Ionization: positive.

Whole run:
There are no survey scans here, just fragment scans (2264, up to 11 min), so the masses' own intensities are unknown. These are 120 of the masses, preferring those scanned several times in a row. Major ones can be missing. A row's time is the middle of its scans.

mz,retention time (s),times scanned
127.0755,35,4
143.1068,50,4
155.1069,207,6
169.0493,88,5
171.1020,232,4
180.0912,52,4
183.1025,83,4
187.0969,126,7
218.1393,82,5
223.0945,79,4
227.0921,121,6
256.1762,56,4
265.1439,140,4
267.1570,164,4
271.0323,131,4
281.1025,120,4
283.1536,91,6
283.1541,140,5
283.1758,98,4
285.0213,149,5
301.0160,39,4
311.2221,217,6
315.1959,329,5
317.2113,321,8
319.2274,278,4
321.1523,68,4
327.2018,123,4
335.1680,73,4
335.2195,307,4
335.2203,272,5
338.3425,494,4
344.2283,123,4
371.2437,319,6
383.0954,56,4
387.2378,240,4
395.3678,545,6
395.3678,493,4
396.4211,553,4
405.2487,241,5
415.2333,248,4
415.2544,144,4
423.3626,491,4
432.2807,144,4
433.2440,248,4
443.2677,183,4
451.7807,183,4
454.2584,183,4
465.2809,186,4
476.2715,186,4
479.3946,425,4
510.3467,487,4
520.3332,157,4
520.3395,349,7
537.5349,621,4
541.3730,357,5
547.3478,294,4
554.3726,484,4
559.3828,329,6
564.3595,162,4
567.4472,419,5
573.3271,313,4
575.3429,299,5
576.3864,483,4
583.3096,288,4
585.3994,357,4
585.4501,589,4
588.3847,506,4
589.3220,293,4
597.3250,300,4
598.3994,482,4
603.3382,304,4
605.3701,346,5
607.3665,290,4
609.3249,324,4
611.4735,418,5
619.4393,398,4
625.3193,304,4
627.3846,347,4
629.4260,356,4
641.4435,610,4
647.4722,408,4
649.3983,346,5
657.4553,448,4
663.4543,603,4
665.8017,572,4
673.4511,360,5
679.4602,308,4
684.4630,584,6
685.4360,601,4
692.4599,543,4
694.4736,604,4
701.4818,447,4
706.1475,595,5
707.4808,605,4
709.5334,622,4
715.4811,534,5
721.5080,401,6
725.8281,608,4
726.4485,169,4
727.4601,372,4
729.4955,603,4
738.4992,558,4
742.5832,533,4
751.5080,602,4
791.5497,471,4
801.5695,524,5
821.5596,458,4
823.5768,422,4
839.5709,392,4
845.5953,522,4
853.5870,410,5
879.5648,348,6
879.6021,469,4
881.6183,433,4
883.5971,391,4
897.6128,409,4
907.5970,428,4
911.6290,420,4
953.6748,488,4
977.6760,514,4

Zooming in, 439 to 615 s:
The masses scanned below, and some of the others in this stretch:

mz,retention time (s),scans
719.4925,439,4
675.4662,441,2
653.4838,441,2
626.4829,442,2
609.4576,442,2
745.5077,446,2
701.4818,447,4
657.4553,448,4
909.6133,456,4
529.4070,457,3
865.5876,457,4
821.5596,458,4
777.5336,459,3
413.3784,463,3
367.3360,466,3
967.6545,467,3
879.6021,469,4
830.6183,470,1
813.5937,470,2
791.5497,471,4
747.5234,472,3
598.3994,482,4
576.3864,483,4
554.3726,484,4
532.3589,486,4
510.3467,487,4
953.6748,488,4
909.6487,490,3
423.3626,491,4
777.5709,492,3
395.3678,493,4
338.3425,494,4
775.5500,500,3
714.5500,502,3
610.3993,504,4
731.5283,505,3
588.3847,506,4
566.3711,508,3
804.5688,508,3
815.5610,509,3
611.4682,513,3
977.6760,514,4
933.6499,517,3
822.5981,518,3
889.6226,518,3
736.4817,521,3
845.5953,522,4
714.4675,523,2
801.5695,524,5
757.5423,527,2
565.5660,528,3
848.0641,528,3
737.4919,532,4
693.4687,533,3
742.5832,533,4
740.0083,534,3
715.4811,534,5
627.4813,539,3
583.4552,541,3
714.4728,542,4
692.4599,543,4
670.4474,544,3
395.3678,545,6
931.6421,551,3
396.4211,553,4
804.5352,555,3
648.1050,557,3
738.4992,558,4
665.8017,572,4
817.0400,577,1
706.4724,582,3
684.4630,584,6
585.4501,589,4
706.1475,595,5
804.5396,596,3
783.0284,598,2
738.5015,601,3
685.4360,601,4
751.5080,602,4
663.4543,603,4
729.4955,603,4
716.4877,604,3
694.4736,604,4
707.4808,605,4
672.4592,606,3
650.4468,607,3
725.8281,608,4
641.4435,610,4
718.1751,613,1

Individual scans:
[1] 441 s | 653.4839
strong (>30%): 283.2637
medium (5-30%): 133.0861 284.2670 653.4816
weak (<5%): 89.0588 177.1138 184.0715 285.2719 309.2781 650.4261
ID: Ion formula probably C34H69O11+. A better scan would help confirm this. Confidence 0.78.
Peaks:
- m/z 89.0588 C4H9O2+
- m/z 283.2637 C18H35O2+
- m/z 653.4816 C34H69O11+ (precursor)
Candidates for C34H68O11 [M+H]+, with the chance of each:
- CCCCCCCCCCCCCCCC(=O)OCCOCCOCCOCCOCCOCCOCCOCCOCCO: 0.10
- something else: 0.90

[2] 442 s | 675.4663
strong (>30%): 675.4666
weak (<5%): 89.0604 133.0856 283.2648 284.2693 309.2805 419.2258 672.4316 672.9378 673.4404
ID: Ion formula probably C34H68NaO11+.

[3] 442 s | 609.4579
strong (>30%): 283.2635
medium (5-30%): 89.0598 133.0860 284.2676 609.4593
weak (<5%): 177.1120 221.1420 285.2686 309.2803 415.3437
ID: [M+H]+ of C32H64O10; probably CCCCCCCCCCCCCCCC(=O)OCCOCCOCCOCCOCCOCCOCCOCCO or a near isomer. Confidence 0.73. Class: Fatty Acyls.
Peaks:
- m/z 89.0598 C4H9O2+
- m/z 177.1120 C8H17O4+
- m/z 283.2635 C18H35O2+
- m/z 609.4593 C32H65O10+ (precursor)

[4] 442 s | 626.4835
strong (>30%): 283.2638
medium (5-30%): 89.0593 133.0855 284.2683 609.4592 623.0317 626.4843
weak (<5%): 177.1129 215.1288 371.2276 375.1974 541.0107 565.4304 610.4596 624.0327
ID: Appears at about the same time as scan 3, and together they fit one molecule, C32H64O10, as [M+H]+ there and [M+NH4]+ here. [M+NH4]+ of C32H64O10; probably CCCCCCCCCCCCCCCC(=O)OCCOCCOCCOCCOCCOCCOCCOCCO or a near isomer. Confidence 0.70. Class: Fatty Acyls.
Peaks:
- m/z 89.0593 C4H9O2+
- m/z 177.1129 C8H17O4+
- m/z 283.2638 C18H35O2+
- m/z 609.4592 C32H65O10+ (NH3 lost)
- m/z 626.4843 C32H68NO10+ (precursor)

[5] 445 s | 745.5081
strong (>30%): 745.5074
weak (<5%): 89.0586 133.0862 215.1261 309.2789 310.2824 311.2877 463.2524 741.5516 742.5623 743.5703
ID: Ion formula probably C38H74NaO12+.

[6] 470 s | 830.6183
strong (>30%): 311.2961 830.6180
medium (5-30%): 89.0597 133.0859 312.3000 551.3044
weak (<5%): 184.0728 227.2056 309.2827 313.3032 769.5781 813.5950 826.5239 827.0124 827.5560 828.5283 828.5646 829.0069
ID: Ion formula probably C42H88NO14+.

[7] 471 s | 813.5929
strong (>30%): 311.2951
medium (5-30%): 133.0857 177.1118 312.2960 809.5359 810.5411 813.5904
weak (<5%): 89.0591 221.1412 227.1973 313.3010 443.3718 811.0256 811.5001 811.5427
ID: Tentatively CCCCCCCCCCCCCCCCCC(=O)OCCOCCOCCOCCOCCOCCOCCOCCOCCOCCOCCOCCO or a related isomer (C42H84O14, [M+H]+). Confidence 0.59.
Peaks:
- m/z 89.0591 C4H9O2+
- m/z 177.1118 C8H17O4+
- m/z 311.2951 C20H39O2+
- m/z 813.5904 C42H85O14+ (precursor)

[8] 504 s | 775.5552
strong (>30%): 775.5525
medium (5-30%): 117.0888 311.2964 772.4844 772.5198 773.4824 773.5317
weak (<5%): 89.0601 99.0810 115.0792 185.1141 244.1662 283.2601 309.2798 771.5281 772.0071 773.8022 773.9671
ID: By mass alone: 99.0810 C6H11O+, 89.0601 C4H9O2+. No formula scored well. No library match.

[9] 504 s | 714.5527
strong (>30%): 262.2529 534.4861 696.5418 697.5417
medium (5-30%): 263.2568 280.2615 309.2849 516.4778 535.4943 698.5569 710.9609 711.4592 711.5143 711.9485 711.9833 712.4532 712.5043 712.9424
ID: Likely formula C40H75NO9 ([M+H]+, ion C40H76NO9+). Confidence 0.97. Class: Sphingolipids.
Peaks:
- m/z 262.2529 C18H32N+
- m/z 516.4778 C34H62NO2+
- m/z 534.4861 C34H64NO3+
- m/z 696.5418 C40H74NO8+ (H2O lost)

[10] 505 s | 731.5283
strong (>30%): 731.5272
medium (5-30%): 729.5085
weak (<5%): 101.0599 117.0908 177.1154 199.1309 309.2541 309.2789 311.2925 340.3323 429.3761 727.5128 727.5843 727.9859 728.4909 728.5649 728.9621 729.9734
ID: By mass alone: 117.0908 C6H13O2+, 101.0599 C5H9O2+. No formula scored well. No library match.

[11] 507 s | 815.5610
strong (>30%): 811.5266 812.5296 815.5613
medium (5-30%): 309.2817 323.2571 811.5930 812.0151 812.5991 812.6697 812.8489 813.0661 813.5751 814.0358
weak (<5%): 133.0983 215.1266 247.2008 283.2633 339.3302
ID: Ion formula probably C42H82NNaO10P+. What was isolated is the M+1 isotope of that ion.

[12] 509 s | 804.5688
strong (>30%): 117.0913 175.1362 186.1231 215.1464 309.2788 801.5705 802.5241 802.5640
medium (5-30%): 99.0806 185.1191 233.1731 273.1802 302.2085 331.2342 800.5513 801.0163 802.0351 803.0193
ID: By mass alone: 117.0913 C6H13O2+, 99.0806 C6H11O+. No formula scored well. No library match.

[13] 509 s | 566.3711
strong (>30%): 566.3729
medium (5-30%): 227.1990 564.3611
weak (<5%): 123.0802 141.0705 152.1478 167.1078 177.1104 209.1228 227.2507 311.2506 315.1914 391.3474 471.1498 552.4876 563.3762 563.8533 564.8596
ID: By mass alone: 141.0705 C11H9+, 123.0802 C8H11O+. No formula scored well. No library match.

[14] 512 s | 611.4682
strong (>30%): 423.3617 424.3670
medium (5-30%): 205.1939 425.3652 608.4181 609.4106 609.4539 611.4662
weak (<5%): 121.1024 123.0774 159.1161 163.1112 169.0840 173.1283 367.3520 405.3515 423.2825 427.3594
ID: Ion formula probably C39H63O5+. Confidence 0.77. Class: Prenol lipids.
Peaks:
- m/z 159.1161 C12H15+
- m/z 163.1112 C11H15O+
- m/z 423.3617 C30H47O+
- m/z 611.4662 C39H63O5+ (precursor)

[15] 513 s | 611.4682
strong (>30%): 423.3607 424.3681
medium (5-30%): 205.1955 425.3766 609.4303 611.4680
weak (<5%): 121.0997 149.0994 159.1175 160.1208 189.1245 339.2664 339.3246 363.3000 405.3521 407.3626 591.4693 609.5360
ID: Ion formula probably C39H63O5+. Confidence 0.82.
Peaks:
- m/z 205.1955 C15H25+
- m/z 423.3607 C30H47O+
- m/z 425.3766 C30H49O+
- m/z 611.4680 C39H63O5+ (precursor)

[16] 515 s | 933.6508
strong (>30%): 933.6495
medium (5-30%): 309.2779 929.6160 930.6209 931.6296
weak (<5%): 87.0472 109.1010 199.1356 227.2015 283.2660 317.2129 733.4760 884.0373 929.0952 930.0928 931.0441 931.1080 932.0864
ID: Ion formula probably C48H94NaO15+. This ion alone may not settle the call.

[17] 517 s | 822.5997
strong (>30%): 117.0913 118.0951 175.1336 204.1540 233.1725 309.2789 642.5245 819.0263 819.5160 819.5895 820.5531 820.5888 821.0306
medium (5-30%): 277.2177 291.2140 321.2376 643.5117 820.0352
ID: Ion formula probably C47H85NO8P+. A better scan would help confirm this.

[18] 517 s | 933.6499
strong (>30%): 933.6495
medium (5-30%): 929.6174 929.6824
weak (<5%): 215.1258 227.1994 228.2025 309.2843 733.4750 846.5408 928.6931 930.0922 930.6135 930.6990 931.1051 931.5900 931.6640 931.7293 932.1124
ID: Ion formula probably C48H94NaO15+. This ion alone may not settle the call.

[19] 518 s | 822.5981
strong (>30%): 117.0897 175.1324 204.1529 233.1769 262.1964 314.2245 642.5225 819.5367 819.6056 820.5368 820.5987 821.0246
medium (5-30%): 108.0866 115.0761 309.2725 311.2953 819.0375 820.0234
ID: Ion formula probably C47H85NO8P+. A better scan would help confirm this.

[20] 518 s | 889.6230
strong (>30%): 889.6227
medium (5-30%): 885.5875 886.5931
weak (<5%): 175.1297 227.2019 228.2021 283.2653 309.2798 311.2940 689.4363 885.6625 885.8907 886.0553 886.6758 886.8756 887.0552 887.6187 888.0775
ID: Ion formula probably C46H90NaO14+. A better scan would help confirm this.

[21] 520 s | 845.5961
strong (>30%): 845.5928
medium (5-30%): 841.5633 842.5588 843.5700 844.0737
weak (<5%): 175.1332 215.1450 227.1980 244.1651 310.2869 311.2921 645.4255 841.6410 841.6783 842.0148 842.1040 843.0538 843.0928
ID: Ion formula probably C44H86NaO13+. A better scan would help confirm this.

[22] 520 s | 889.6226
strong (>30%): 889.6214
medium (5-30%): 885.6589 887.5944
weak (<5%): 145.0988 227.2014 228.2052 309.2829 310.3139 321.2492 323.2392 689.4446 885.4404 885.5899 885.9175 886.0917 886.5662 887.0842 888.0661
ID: Ion formula probably C46H90NaO14+. A better scan would help confirm this.

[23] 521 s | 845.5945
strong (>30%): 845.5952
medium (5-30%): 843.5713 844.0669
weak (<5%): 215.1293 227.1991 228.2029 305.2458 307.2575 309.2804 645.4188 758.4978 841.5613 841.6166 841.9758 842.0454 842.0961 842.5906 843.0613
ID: Ion formula probably C44H86NaO13+. A better scan would help confirm this.

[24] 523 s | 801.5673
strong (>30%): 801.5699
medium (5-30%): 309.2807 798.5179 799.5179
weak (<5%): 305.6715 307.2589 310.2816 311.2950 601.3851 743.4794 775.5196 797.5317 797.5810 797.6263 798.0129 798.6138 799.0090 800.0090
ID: Ion formula probably C42H82NaO12+. A better scan would help confirm this.

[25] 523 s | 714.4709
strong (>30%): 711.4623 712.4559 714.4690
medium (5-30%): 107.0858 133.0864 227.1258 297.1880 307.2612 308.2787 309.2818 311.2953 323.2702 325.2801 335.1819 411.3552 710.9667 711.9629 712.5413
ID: By mass alone: 107.0858 C8H11+. No formula scored well. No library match.

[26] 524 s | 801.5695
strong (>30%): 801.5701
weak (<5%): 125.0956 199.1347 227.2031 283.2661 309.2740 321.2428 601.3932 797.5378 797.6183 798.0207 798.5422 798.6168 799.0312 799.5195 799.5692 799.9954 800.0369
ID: Ion formula probably C42H82NaO12+. A better scan would help confirm this.

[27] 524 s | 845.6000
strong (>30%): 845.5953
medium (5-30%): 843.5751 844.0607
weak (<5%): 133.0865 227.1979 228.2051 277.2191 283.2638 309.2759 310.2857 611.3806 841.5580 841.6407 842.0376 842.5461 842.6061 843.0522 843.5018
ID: Ion formula probably C44H86NaO13+. A better scan would help confirm this.

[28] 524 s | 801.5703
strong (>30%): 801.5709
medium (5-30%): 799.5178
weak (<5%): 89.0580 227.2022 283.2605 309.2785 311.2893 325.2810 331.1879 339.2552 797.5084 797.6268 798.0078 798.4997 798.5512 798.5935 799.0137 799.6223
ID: Ion formula probably C42H82NaO12+. A better scan would help confirm this.

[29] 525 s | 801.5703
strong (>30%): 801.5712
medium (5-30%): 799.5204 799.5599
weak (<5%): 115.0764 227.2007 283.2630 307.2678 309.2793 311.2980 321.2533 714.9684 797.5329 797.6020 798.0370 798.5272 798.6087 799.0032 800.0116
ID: Ion formula probably C42H82NaO12+. A better scan would help confirm this.

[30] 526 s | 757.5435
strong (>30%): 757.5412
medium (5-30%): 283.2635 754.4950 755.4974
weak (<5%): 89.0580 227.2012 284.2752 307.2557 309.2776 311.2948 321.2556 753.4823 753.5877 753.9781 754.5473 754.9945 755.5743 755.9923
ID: Ion formula probably C40H78NaO11+. This ion alone may not settle the call.

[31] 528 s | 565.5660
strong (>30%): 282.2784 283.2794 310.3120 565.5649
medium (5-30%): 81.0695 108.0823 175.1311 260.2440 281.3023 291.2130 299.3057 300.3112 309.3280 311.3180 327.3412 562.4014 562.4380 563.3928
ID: The ion is C36H73N2O2+. A better scan would help confirm this.

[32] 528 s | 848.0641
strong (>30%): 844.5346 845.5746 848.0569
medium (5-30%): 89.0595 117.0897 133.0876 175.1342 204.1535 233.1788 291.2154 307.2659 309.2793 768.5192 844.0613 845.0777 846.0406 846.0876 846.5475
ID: By mass alone: 89.0595 C4H9O2+. No formula scored well. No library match.

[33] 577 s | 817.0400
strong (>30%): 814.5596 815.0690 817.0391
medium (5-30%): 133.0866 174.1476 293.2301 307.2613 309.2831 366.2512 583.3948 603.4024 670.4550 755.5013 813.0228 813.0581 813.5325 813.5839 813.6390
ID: No formula scored well. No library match.

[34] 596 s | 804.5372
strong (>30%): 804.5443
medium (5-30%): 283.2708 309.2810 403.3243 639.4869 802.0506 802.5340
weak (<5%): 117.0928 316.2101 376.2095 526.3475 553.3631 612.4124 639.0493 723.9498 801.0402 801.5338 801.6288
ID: No formula scored well. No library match.

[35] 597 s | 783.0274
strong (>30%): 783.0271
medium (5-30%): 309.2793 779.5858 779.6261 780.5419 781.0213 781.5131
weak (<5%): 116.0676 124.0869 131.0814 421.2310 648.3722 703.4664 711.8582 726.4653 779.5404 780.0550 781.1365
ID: By mass alone: 131.0814 C5H11N2O2+, 124.0869 C6H10N3+. No formula scored well. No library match.

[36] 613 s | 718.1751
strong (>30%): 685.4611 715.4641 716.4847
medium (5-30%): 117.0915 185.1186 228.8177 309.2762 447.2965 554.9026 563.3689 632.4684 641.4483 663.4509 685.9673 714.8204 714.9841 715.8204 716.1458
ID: By mass alone: 117.0915 C6H13O2+. No formula scored well. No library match.

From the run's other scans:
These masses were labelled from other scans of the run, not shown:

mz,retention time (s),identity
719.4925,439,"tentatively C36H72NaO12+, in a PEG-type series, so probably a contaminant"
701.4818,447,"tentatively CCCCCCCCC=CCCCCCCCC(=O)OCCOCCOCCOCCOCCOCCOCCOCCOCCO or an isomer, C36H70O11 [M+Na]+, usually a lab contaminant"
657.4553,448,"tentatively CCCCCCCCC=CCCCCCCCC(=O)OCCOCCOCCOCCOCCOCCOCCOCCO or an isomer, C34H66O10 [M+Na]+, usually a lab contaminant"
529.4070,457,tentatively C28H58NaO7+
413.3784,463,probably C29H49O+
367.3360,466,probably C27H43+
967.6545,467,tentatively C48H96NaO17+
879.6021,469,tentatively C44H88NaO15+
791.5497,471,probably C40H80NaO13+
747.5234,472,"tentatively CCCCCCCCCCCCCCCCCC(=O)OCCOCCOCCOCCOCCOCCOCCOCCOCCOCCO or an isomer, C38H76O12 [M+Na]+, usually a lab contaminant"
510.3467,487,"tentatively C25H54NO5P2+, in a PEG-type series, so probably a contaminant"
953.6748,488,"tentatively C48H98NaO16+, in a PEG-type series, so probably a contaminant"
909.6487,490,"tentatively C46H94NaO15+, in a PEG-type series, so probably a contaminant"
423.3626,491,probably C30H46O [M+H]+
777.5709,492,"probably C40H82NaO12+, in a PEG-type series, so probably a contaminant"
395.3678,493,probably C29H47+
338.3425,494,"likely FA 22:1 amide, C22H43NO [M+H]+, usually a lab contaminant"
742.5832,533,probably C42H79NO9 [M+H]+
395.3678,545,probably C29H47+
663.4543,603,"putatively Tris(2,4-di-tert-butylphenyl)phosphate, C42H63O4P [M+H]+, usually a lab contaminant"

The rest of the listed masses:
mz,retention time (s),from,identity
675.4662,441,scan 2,"tentatively C34H68NaO11+, in a PEG-type series, so probably a contaminant"
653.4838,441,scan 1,tentatively C34H69O11+
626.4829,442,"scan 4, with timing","probably [M+NH4]+ of the molecule that gives 609.4576 (C32H64O10), usually a lab contaminant"
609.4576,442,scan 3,"likely CCCCCCCCCCCCCCCC(=O)OCCOCCOCCOCCOCCOCCOCCOCCO or an isomer, C32H64O10 [M+H]+, usually a lab contaminant"
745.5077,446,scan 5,tentatively C38H74NaO12+
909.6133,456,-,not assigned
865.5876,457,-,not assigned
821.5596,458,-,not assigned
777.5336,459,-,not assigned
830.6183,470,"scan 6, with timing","probably [M+NH4]+ of the molecule that gives 813.5937 (C42H84O14), usually a lab contaminant"
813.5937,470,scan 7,"tentatively CCCCCCCCCCCCCCCCCC(=O)OCCOCCOCCOCCOCCOCCOCCOCCOCCOCCOCCOCCO or an isomer, C42H84O14 [M+H]+, usually a lab contaminant"
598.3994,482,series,"likely an ethoxylated polymer, in a series 44.026 Da apart in neutral mass"
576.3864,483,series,"likely an ethoxylated polymer, in a series 44.026 Da apart in neutral mass"
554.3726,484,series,"likely an ethoxylated polymer, in a series 44.026 Da apart in neutral mass"
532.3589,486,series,"likely an ethoxylated polymer, in a series 44.026 Da apart in neutral mass"
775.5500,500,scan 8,not assigned
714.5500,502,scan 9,probably C40H75NO9 [M+H]+
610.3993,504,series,"likely an ethoxylated polymer, in a series 44.026 Da apart in neutral mass"
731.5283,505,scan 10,not assigned
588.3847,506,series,"likely an ethoxylated polymer, in a series 44.026 Da apart in neutral mass"
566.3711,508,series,"likely an ethoxylated polymer, in a series 44.026 Da apart in neutral mass"
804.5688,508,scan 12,not assigned
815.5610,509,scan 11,perhaps an isotope peak of C42H82NNaO10P+
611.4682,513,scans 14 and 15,tentatively C39H63O5+
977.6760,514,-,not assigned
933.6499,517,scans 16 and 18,tentatively C48H94NaO15+
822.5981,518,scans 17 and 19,tentatively C47H85NO8P+
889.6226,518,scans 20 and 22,tentatively C46H90NaO14+
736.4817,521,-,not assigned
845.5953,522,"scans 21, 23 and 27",tentatively C44H86NaO13+
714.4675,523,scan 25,not assigned
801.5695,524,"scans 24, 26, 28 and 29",tentatively C42H82NaO12+
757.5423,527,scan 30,tentatively C40H78NaO11+
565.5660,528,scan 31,probably C36H73N2O2+
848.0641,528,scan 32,not assigned
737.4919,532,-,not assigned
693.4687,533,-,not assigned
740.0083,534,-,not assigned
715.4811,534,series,"likely an ethoxylated polymer, in a series 44.026 Da apart in neutral mass"
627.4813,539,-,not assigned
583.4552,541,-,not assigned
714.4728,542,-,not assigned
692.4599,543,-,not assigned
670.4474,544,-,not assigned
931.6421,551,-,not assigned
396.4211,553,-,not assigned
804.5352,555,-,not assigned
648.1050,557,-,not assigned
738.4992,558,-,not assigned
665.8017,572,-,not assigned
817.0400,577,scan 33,not assigned
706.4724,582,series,"likely an ethoxylated polymer, in a series 44.026 Da apart in neutral mass"
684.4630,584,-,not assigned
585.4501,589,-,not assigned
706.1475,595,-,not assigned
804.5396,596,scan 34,not assigned
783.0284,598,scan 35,not assigned
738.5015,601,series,"likely an ethoxylated polymer, in a series 44.026 Da apart in neutral mass"
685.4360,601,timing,"probably [M+Na]+ of the molecule that gives 663.4543 (putatively Tris(2,4-di-tert-butylphenyl)phosphate), usually a lab contaminant"
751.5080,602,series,"likely an ethoxylated polymer, in a series 44.026 Da apart in neutral mass"
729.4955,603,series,"likely an ethoxylated polymer, in a series 44.026 Da apart in neutral mass"
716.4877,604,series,"likely an ethoxylated polymer, in a series 44.026 Da apart in neutral mass"
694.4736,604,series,"likely an ethoxylated polymer, in a series 44.026 Da apart in neutral mass"
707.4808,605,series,"likely an ethoxylated polymer, in a series 44.026 Da apart in neutral mass"
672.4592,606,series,"likely an ethoxylated polymer, in a series 44.026 Da apart in neutral mass"
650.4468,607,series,"likely an ethoxylated polymer, in a series 44.026 Da apart in neutral mass"
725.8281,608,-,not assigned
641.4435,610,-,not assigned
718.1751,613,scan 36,not assigned

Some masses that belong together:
- At 442 s, 2 masses probably come from one molecule, likely CCCCCCCCCCCCCCCC(=O)OCCOCCOCCOCCOCCOCCOCCOCCO or an isomer (C32H64O10), usually a lab contaminant: 609.4576 [M+H]+ and 626.4829 [M+NH4]+.
- At 470 s, 2 masses probably come from one molecule, tentatively CCCCCCCCCCCCCCCCCC(=O)OCCOCCOCCOCCOCCOCCOCCOCCOCCOCCOCCOCCO or an isomer (C42H84O14), usually a lab contaminant: 813.5937 [M+H]+ and 830.6183 [M+NH4]+.
- At 603 s, 2 masses probably come from one molecule, putatively Tris(2,4-di-tert-butylphenyl)phosphate (C42H63O4P), usually a lab contaminant: 663.4543 [M+H]+ and 685.4360 [M+Na]+.